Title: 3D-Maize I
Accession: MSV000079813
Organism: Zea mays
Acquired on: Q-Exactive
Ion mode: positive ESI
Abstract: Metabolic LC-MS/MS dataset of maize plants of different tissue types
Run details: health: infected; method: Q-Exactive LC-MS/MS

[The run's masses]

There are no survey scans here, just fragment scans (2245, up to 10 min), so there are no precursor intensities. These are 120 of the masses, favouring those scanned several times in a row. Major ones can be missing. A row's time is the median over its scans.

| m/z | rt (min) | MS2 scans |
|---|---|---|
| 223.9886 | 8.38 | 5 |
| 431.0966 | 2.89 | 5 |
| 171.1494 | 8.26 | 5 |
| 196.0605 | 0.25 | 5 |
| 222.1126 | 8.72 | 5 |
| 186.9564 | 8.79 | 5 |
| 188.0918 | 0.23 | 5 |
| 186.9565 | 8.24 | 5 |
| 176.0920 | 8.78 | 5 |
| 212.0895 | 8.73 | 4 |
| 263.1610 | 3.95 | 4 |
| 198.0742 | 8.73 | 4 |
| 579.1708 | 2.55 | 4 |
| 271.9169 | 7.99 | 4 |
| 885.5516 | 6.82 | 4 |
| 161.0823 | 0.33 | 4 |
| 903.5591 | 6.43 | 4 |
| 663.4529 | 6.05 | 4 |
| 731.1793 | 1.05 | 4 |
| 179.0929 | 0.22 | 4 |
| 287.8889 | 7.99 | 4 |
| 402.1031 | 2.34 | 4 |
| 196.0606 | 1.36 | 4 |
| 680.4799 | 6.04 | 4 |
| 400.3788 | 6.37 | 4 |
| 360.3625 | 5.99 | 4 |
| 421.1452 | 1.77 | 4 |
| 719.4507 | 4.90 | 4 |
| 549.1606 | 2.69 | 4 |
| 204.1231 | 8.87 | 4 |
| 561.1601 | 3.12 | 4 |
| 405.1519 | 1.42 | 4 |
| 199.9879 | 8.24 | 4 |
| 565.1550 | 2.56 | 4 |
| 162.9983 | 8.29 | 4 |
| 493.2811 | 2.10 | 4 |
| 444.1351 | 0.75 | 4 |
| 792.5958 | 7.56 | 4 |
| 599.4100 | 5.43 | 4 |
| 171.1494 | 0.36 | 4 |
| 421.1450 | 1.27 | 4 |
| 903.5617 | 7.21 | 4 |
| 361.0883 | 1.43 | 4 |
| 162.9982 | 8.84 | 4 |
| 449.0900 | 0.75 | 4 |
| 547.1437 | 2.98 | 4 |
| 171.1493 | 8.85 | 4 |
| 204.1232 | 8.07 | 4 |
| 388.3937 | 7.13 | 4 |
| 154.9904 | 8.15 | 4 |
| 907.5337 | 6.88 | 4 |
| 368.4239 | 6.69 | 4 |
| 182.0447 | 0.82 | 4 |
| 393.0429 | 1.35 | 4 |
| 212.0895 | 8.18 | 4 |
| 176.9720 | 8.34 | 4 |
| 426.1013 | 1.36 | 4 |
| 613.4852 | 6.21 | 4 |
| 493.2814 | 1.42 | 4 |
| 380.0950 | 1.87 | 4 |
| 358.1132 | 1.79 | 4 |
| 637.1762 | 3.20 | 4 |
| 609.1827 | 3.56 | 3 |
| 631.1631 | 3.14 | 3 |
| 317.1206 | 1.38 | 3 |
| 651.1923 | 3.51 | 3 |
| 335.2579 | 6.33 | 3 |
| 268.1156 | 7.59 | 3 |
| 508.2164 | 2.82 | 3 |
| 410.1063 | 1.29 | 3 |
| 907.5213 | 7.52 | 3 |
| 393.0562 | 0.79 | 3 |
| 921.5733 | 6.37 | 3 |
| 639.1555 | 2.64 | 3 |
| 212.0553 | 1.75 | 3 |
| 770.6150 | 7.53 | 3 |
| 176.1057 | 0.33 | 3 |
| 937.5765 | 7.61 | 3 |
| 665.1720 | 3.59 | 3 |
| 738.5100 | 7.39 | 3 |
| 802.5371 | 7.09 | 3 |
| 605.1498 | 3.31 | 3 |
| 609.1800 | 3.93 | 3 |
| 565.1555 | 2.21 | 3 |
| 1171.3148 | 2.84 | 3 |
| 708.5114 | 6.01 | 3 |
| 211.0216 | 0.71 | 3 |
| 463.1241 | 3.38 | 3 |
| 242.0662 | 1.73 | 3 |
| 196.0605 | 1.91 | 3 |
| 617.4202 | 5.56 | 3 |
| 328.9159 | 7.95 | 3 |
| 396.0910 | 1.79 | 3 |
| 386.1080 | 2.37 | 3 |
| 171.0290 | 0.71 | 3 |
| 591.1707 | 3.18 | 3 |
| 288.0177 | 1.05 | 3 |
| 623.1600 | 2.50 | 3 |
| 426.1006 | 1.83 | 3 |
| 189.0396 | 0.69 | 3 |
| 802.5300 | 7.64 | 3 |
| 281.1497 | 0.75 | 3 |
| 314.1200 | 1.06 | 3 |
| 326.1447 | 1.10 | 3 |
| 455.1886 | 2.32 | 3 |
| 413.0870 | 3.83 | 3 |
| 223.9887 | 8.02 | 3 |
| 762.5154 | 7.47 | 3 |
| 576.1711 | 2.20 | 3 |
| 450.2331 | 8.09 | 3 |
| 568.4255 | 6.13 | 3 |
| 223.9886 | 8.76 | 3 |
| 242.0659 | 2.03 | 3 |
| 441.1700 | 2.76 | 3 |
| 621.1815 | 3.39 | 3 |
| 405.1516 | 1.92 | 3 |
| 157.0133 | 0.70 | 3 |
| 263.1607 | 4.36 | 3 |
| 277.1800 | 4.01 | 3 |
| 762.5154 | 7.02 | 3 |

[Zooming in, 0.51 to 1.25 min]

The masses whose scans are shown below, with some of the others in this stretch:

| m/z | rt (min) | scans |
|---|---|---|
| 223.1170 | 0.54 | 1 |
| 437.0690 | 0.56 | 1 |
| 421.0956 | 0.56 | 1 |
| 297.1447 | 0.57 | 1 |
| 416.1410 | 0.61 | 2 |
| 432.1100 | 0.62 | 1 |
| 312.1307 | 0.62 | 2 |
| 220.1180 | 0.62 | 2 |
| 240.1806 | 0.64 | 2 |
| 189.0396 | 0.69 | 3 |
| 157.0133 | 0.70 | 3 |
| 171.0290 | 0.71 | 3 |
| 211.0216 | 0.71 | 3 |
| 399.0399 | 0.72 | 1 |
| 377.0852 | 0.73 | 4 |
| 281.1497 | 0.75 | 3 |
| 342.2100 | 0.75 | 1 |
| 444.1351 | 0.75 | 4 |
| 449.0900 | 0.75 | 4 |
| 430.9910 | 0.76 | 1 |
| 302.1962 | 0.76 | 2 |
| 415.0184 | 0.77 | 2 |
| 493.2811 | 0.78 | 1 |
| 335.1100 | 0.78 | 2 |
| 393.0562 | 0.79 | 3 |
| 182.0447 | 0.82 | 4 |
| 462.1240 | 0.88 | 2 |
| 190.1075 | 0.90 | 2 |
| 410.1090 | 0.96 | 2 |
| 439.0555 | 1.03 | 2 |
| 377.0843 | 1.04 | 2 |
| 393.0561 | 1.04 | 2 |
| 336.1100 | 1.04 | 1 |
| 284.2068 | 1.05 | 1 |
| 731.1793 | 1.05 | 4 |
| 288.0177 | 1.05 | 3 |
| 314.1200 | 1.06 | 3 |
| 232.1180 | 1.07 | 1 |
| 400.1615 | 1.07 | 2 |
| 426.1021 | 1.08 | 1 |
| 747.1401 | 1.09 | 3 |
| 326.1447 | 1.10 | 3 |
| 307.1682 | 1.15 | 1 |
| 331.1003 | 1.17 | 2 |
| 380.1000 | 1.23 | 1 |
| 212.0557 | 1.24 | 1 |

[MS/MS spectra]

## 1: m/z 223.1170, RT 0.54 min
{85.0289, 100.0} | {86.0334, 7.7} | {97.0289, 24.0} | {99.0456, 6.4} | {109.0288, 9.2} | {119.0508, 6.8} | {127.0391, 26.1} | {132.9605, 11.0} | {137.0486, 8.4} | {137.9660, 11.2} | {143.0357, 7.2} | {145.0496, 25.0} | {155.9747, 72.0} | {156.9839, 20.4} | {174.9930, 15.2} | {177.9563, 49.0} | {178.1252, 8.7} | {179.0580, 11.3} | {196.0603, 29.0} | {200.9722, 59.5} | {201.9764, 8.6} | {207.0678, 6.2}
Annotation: No confident formula. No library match.

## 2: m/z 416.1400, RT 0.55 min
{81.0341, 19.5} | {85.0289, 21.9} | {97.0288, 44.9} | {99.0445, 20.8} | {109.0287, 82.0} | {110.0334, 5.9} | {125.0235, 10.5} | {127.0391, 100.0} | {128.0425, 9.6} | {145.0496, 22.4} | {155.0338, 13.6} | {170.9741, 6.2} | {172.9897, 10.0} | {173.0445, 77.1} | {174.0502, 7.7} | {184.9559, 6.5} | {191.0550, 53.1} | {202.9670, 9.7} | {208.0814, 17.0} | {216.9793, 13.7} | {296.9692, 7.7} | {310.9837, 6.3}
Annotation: C14H26NO13+; most likely C14H22O13 as [M+NH4]+. No structure assigned. Class: Organooxygen compounds.
Peak formulas, by exact mass: 81.0341: C5H5O+; 85.0289: C4H5O2+; 97.0288: C5H5O2+; 99.0445: C5H7O2+; 109.0287: C6H5O2+; 125.0235: C6H5O3+; 127.0391: C6H7O3+; 145.0496: C6H9O4+; 155.0338: C7H7O4+; 173.0445: C7H9O5+; 191.0550: C7H11O6+; 208.0814: C7H14NO6+

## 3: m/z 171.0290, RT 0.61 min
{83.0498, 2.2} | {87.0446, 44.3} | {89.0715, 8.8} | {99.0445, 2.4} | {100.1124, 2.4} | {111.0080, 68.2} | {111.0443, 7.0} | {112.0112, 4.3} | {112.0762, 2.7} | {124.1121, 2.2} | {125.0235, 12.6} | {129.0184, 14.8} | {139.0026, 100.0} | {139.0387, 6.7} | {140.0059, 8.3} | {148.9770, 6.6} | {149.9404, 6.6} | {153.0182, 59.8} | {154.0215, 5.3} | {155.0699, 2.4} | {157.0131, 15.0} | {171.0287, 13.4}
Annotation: Ion formula C7H7O5+; adduct and structure open.
Peak formulas, by exact mass: 87.0446: C4H7O2+; 111.0080: C5H3O3+; 125.0235: C6H5O3+; 129.0184: C5H5O4+; 153.0182: C7H5O4+; 157.0131: C6H5O5+; 171.0287: C7H7O5+ (precursor)

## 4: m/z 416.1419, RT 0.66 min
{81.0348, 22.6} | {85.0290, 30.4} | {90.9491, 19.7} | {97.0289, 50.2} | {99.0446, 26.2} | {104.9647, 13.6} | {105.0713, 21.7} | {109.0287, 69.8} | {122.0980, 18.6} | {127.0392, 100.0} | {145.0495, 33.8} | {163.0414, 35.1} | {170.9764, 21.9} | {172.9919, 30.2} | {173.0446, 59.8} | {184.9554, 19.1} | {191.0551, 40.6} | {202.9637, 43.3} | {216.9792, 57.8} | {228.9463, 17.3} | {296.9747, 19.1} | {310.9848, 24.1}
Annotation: Ion formula C14H26NO13+; adduct and structure open. Class: Organooxygen compounds.
Peak formulas, by exact mass: 85.0290: C4H5O2+; 97.0289: C5H5O2+; 99.0446: C5H7O2+; 109.0287: C6H5O2+; 127.0392: C6H7O3+; 145.0495: C6H9O4+; 173.0446: C7H9O5+; 191.0551: C7H11O6+

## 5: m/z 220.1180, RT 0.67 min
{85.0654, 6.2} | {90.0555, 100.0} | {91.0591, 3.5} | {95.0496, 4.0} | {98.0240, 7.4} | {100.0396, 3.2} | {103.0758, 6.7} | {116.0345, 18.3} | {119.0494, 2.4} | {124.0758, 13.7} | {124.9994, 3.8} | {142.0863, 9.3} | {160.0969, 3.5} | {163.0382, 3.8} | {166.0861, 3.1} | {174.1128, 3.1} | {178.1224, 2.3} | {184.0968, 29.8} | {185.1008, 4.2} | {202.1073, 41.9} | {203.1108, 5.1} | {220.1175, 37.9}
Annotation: Neutral formula C9H17NO5 ([M+H]+); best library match pantothenic acid, SMILES C(C)(C)(CO)C(O)C(=O)NCCC(=O)O.
Peak formulas, by exact mass: 85.0654: C5H9O+; 90.0555: C3H8NO2+; 95.0496: C6H7O+; 98.0240: C4H4NO2+; 100.0396: C4H6NO2+; 103.0758: C5H11O2+ (piece *C(O)C(C)(C)CO); 116.0345: C4H6NO3+ (piece *C(=O)NCCC(=O)O); 124.0758: C7H10NO+; 142.0863: C7H12NO2+; 160.0969: C7H14NO3+ (piece *CNC(=O)C(O)C(C)(C)CO); 166.0861: C9H12NO2+; 174.1128: C8H16NO3+; 184.0968: C9H14NO3+; 202.1073: C9H16NO4+; 220.1175: C9H18NO5+ (precursor)

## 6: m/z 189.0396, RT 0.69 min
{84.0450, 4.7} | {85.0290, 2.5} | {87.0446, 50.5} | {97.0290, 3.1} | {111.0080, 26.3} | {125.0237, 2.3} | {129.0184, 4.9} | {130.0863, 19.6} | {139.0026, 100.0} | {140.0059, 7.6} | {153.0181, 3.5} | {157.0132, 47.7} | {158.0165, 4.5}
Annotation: C7H9O6+; most likely C7H8O6 as [M+H]+. No structure assigned.
Chance of each structure for C7H8O6 [M+H]+: 2-(2-methoxy-2-oxoethylidene)butanedioic acid, COC(=O)C=C(CC(=O)O)C(=O)O, p=0.26; 3-(methoxycarbonyl)pent-2-enedioic acid, COC(=O)C(=CC(=O)O)CC(=O)O, p=0.13; other, p=0.61
Peak formulas, by exact mass: 87.0446: C4H7O2+; 111.0080: C5H3O3+; 129.0184: C5H5O4+; 157.0132: C6H5O5+

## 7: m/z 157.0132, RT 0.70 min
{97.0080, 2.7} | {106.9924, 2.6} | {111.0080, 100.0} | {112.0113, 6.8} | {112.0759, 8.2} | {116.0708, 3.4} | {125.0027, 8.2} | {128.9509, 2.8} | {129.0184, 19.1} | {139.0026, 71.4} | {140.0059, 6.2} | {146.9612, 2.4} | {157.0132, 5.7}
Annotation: [M+H-H2O]+ of C6H6O6; a weak lead is Aconitic acid, O=C(O)C=C(CC(=O)O)C(=O)O or something close to it.
Peak formulas, by exact mass: 111.0080: C5H3O3+; 129.0184: C5H5O4+; 157.0132: C6H5O5+ (precursor)

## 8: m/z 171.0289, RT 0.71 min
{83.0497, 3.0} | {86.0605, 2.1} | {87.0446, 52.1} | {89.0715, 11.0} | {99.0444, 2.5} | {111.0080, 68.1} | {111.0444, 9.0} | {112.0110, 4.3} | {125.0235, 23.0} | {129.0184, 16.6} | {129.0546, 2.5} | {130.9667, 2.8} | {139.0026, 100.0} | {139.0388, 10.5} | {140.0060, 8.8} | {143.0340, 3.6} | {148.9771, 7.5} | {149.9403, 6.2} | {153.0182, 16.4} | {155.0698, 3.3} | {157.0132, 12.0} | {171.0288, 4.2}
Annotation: Elutes with scan 6, and the two masses fit one molecule, C7H8O6, as [M+H]+ there and [M+H-H2O]+ here. The ion is then C7H7O5+.
Peak formulas, by exact mass: 87.0446: C4H7O2+; 111.0080: C5H3O3+; 125.0235: C6H5O3+; 129.0184: C5H5O4+; 153.0182: C7H5O4+; 157.0132: C6H5O5+; 171.0288: C7H7O5+ (precursor)

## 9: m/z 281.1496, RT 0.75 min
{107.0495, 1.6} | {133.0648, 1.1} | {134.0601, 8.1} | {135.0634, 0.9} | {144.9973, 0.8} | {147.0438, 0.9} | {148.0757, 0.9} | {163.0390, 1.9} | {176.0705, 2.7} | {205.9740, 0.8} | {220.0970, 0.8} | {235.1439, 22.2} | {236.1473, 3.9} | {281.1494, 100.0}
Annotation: Best ion formula, uncertain: C14H21N2O4+. Class: Carboxylic acids and derivatives.
Chance of each structure for C14H20N2O4 [M+H]+: CCC(C)C(N=Cc1c(CO)cnc(C)c1O)C(=O)O, p=0.17; Val-Tyr, CC(C)C(N)C(=O)NC(Cc1ccc(O)cc1)C(=O)O, p=0.03; other, p=0.80
Peak formulas, by exact mass: 107.0495: C7H7O+; 133.0648: C9H9O+; 134.0601: C8H8NO+; 147.0438: C9H7O2+; 148.0757: C9H10NO+; 163.0390: C9H7O3+; 176.0705: C10H10NO2+; 235.1439: C13H19N2O2+; 281.1494: C14H21N2O4+ (precursor)

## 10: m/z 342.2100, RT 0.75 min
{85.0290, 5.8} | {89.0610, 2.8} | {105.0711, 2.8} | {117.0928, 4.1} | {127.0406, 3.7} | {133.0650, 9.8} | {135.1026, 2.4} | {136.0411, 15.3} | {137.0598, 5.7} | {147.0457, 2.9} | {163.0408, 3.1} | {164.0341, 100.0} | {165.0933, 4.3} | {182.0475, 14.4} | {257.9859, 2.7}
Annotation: By mass alone: 85.0290 C4H5O2+. Ranked ion formulas (unconfirmed): C18H32NO3S+, score 0.46. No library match.

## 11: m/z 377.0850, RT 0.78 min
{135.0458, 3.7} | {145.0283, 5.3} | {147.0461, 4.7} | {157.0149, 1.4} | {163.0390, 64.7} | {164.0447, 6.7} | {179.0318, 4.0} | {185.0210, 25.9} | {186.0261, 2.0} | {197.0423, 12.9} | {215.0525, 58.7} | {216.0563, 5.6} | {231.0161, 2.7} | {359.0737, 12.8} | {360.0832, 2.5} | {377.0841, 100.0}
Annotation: [M+Na]+ of Chlorogenic Acid (C16H18O9); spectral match. O=C(C=Cc1ccc(O)c(O)c1)OC1CC(O)(C(=O)O)CC(O)C1O The isomer Cryptochlorogenic acid (O=C(C=Cc1ccc(O)c(O)c1)OC1C(O)CC(O)(C(=O)O)CC1O) fits about as well.
Peak formulas, by exact mass: 163.0390: C9H7O3+; 185.0210: C9H6NaO3+; 197.0423: C7H10NaO5+; 215.0525: C7H12NaO6+; 359.0737: C16H16NaO8+; 377.0841: C16H18NaO9+ (precursor)

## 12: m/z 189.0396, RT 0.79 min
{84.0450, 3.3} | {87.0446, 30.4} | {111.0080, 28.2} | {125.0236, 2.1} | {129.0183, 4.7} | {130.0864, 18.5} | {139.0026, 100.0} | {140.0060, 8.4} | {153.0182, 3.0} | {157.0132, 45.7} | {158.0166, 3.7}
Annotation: C7H9O6+; most likely C7H8O6 as [M+H]+. No structure assigned.
Chance of each structure for C7H8O6 [M+H]+: 2-(2-methoxy-2-oxoethylidene)butanedioic acid, COC(=O)C=C(CC(=O)O)C(=O)O, p=0.26; 3-(methoxycarbonyl)pent-2-enedioic acid, COC(=O)C(=CC(=O)O)CC(=O)O, p=0.13; other, p=0.61
Peak formulas, by exact mass: 87.0446: C4H7O2+; 111.0080: C5H3O3+; 129.0183: C5H5O4+; 157.0132: C6H5O5+

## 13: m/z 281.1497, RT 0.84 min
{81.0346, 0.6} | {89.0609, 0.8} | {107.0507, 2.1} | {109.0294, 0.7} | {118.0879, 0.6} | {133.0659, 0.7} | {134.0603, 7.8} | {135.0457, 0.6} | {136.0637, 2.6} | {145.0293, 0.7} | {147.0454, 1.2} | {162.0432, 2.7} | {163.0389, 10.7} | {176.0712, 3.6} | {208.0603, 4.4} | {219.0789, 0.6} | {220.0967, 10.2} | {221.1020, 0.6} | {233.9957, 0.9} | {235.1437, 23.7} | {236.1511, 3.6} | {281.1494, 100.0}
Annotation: Best ion formula, uncertain: C14H21N2O4+.
Peak formulas, by exact mass: 134.0603: C8H8NO+; 162.0432: C8H6N2O2+•; 163.0389: C9H7O3+; 176.0712: C10H10NO2+; 208.0603: C10H10NO4+; 220.0967: C12H14NO3+; 235.1437: C13H19N2O2+; 281.1494: C14H21N2O4+ (precursor)

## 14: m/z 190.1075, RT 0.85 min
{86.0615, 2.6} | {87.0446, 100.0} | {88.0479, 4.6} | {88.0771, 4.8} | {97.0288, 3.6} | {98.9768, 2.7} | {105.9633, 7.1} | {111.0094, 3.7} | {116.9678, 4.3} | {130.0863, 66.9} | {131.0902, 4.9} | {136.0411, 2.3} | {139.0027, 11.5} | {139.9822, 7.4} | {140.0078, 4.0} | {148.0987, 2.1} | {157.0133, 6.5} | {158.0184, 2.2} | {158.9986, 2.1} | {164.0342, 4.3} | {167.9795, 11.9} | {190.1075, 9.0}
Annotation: Ion formula C8H16NO4+; adduct and structure open. Class: Carboxylic acids and derivatives.
Peak formulas, by exact mass: 87.0446: C4H7O2+; 130.0863: C6H12NO2+; 190.1075: C8H16NO4+ (precursor)

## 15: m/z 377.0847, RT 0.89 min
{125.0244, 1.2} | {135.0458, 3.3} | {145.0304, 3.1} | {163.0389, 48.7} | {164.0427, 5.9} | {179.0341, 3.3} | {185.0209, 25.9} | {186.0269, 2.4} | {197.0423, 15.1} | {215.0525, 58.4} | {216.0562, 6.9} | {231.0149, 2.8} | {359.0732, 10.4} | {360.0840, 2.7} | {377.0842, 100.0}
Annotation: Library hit: Chlorogenic Acid; C16H18O9; [M+Na]+; O=C(C=Cc1ccc(O)c(O)c1)OC1CC(O)(C(=O)O)CC(O)C1O. Could also be Cryptochlorogenic acid (O=C(C=Cc1ccc(O)c(O)c1)OC1C(O)CC(O)(C(=O)O)CC1O).
Peak formulas, by exact mass: 163.0389: C9H7O3+; 179.0341: C9H7O4+; 185.0209: C9H6NaO3+; 197.0423: C7H10NaO5+; 215.0525: C7H12NaO6+; 359.0732: C16H16NaO8+; 377.0842: C16H18NaO9+ (precursor)

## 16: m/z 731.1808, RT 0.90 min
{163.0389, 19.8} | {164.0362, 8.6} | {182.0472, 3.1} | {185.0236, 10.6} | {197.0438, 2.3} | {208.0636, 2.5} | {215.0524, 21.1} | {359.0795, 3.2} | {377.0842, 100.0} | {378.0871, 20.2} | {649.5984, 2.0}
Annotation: Ion formula C32H36NaO18+; adduct and structure open. Class: Organooxygen compounds.
Peak formulas, by exact mass: 163.0389: C9H7O3+; 215.0524: C7H12NaO6+; 377.0842: C16H18NaO9+

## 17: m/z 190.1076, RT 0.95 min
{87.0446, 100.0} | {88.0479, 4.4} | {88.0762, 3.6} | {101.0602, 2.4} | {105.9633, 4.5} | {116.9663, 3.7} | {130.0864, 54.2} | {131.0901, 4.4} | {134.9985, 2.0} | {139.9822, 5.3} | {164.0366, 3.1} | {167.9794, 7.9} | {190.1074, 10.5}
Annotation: Ion formula C8H16NO4+; adduct and structure open. Class: Carboxylic acids and derivatives.
Peak formulas, by exact mass: 87.0446: C4H7O2+; 130.0864: C6H12NO2+; 190.1074: C8H16NO4+ (precursor)

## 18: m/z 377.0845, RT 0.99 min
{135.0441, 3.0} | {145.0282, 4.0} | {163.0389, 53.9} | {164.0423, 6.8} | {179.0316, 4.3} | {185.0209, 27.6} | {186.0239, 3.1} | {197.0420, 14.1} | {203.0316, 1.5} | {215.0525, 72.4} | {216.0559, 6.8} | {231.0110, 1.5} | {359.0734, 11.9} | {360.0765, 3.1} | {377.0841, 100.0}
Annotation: [M+Na]+ of Chlorogenic Acid (C16H18O9); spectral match. C1C(O)C(O)C(OC(=O)C=Cc2ccc(O)c(O)c2)CC1(O)C(=O)O Could also be Cryptochlorogenic acid (O=C(C=Cc1ccc(O)c(O)c1)OC1C(O)CC(O)(C(=O)O)CC1O). Class: Organooxygen compounds.
Peak formulas, by exact mass: 163.0389: C9H7O3+; 179.0316: C7H8NaO4+; 185.0209: C9H6NaO3+; 197.0420: C7H10NaO5+; 215.0525: C7H12NaO6+; 359.0734: C16H16NaO8+; 377.0841: C16H18NaO9+ (precursor)

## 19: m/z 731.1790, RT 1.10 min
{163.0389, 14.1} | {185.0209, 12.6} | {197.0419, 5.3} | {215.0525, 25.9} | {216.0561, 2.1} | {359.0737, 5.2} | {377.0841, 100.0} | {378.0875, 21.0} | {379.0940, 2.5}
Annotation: Ion formula C32H36NaO18+; adduct and structure open.
Peak formulas, by exact mass: 163.0389: C9H7O3+; 185.0209: C9H6NaO3+; 197.0419: C7H10NaO5+; 215.0525: C7H12NaO6+; 359.0737: C16H16NaO8+; 377.0841: C16H18NaO9+

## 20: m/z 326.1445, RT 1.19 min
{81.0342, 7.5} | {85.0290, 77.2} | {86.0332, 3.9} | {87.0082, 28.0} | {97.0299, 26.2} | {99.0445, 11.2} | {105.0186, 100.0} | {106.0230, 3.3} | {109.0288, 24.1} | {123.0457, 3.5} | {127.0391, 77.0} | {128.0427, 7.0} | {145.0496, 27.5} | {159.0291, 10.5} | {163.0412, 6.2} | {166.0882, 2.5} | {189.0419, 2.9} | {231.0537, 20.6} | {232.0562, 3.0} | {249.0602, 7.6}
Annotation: C12H24NO9+; most likely C12H20O9 as [M+NH4]+. No structure assigned. Class: Organooxygen compounds.
Chance of each structure for C12H20O9 [M+NH4]+: CC(C)OC1OC(COC(=O)CC(=O)O)C(O)C(O)C1O (in silico), p=0.15; CCCOC1OC(COC(=O)CC(=O)O)C(O)C(O)C1O (in silico), p=0.07; other, p=0.78
Peak formulas, by exact mass: 81.0342: C5H5O+; 85.0290: C4H5O2+; 87.0082: C3H3O3+; 99.0445: C5H7O2+; 105.0186: C3H5O4+; 109.0288: C6H5O2+; 127.0391: C6H7O3+; 145.0496: C6H9O4+; 159.0291: C6H7O5+; 249.0602: C9H13O8+

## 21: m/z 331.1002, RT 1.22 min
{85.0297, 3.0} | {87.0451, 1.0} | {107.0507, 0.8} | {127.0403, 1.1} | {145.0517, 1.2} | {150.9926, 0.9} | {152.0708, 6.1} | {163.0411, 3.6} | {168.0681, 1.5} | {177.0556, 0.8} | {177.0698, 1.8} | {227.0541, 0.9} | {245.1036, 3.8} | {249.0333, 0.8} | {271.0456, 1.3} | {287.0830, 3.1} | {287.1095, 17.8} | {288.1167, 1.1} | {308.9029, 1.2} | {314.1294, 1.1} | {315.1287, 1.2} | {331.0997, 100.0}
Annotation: Comes out with scan 20, and together they fit one molecule, C12H20O9, as [M+NH4]+ there and [M+Na]+ here. The ion is then C12H20NaO9+.

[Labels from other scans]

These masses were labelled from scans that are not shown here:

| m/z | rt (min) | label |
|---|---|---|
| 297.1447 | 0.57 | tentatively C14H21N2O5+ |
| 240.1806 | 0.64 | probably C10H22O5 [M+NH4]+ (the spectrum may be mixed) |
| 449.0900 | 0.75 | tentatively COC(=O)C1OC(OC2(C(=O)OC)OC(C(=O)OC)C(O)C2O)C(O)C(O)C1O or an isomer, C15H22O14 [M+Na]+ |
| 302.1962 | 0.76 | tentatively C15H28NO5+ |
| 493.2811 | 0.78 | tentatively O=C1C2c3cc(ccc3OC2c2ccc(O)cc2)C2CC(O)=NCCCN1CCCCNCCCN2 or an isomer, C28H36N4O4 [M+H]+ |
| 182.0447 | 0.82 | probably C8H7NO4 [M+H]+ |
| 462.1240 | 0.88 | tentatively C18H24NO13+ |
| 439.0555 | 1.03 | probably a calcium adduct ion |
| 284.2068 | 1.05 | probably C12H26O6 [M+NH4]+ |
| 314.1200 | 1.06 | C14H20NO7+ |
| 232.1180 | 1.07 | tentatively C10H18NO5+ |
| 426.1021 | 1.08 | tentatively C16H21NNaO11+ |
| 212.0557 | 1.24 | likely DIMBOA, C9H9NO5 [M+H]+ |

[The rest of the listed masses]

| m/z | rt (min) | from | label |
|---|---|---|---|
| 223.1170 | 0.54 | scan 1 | no label |
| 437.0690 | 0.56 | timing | probably [M+K]+ of the molecule that gives 416.1410 (C14H22O13) |
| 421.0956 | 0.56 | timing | probably [M+Na]+ of the molecule that gives 416.1410 (C14H22O13) |
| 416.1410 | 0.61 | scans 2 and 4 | probably C14H22O13 [M+NH4]+ |
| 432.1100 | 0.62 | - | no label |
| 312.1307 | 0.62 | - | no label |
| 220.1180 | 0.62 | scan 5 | putatively pantothenic acid, C9H17NO5 [M+H]+ |
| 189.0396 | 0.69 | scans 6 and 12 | probably C7H8O6 [M+H]+ |
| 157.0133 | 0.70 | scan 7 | tentatively Aconitic acid or an isomer, C6H6O6 [M+H-H2O]+ |
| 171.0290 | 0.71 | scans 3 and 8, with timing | probably [M+H-H2O]+ of the molecule that gives 189.0396 (C7H8O6) |
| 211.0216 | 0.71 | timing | probably [M+Na]+ of the molecule that gives 189.0396 (C7H8O6) |
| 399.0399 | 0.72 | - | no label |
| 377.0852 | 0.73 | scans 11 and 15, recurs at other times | putatively Chlorogenic Acid or an isomer, C16H18O9 [M+Na]+ (perhaps background, or a peak's tail) |
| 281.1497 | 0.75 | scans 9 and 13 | tentatively C14H21N2O4+ |
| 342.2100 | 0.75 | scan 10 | no label |
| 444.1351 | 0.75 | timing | probably [M+NH4]+ of the molecule that gives 449.0900 (C15H22O14) |
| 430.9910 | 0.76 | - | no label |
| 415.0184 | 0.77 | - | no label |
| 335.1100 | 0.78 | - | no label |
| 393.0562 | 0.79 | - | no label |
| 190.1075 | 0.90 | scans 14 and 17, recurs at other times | C8H16NO4+ (perhaps background, or a peak's tail) |
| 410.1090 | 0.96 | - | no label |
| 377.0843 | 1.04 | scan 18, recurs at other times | putatively Chlorogenic Acid or an isomer, C16H18O9 [M+Na]+ (perhaps background, or a peak's tail) |
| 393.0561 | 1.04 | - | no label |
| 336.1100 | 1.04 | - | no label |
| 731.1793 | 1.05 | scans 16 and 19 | C32H36NaO18+ |
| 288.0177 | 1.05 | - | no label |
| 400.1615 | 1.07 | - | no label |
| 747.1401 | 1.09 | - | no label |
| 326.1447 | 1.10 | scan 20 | probably C12H20O9 [M+NH4]+ |
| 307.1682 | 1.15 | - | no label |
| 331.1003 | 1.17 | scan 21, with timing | probably [M+Na]+ of the molecule that gives 326.1447 (C12H20O9) |
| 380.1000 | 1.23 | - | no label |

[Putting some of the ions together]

- At 0.61 min, 3 masses probably come from one molecule, C14H22O13: 416.1410 [M+NH4]+, 421.0956 [M+Na]+ and 437.0690 [M+K]+.
- At 0.69 min, 3 masses probably come from one molecule, C7H8O6: 189.0396 [M+H]+, 211.0216 [M+Na]+ and 171.0290 [M+H-H2O]+.
- At 0.75 min, 2 masses probably come from one molecule, tentatively COC(=O)C1OC(OC2(C(=O)OC)OC(C(=O)OC)C(O)C2O)C(O)C(O)C1O or an isomer (C15H22O14): 449.0900 [M+Na]+ and 444.1351 [M+NH4]+.
- At 1.10 min, 2 masses probably come from one molecule, C12H20O9: 326.1447 [M+NH4]+ and 331.1003 [M+Na]+.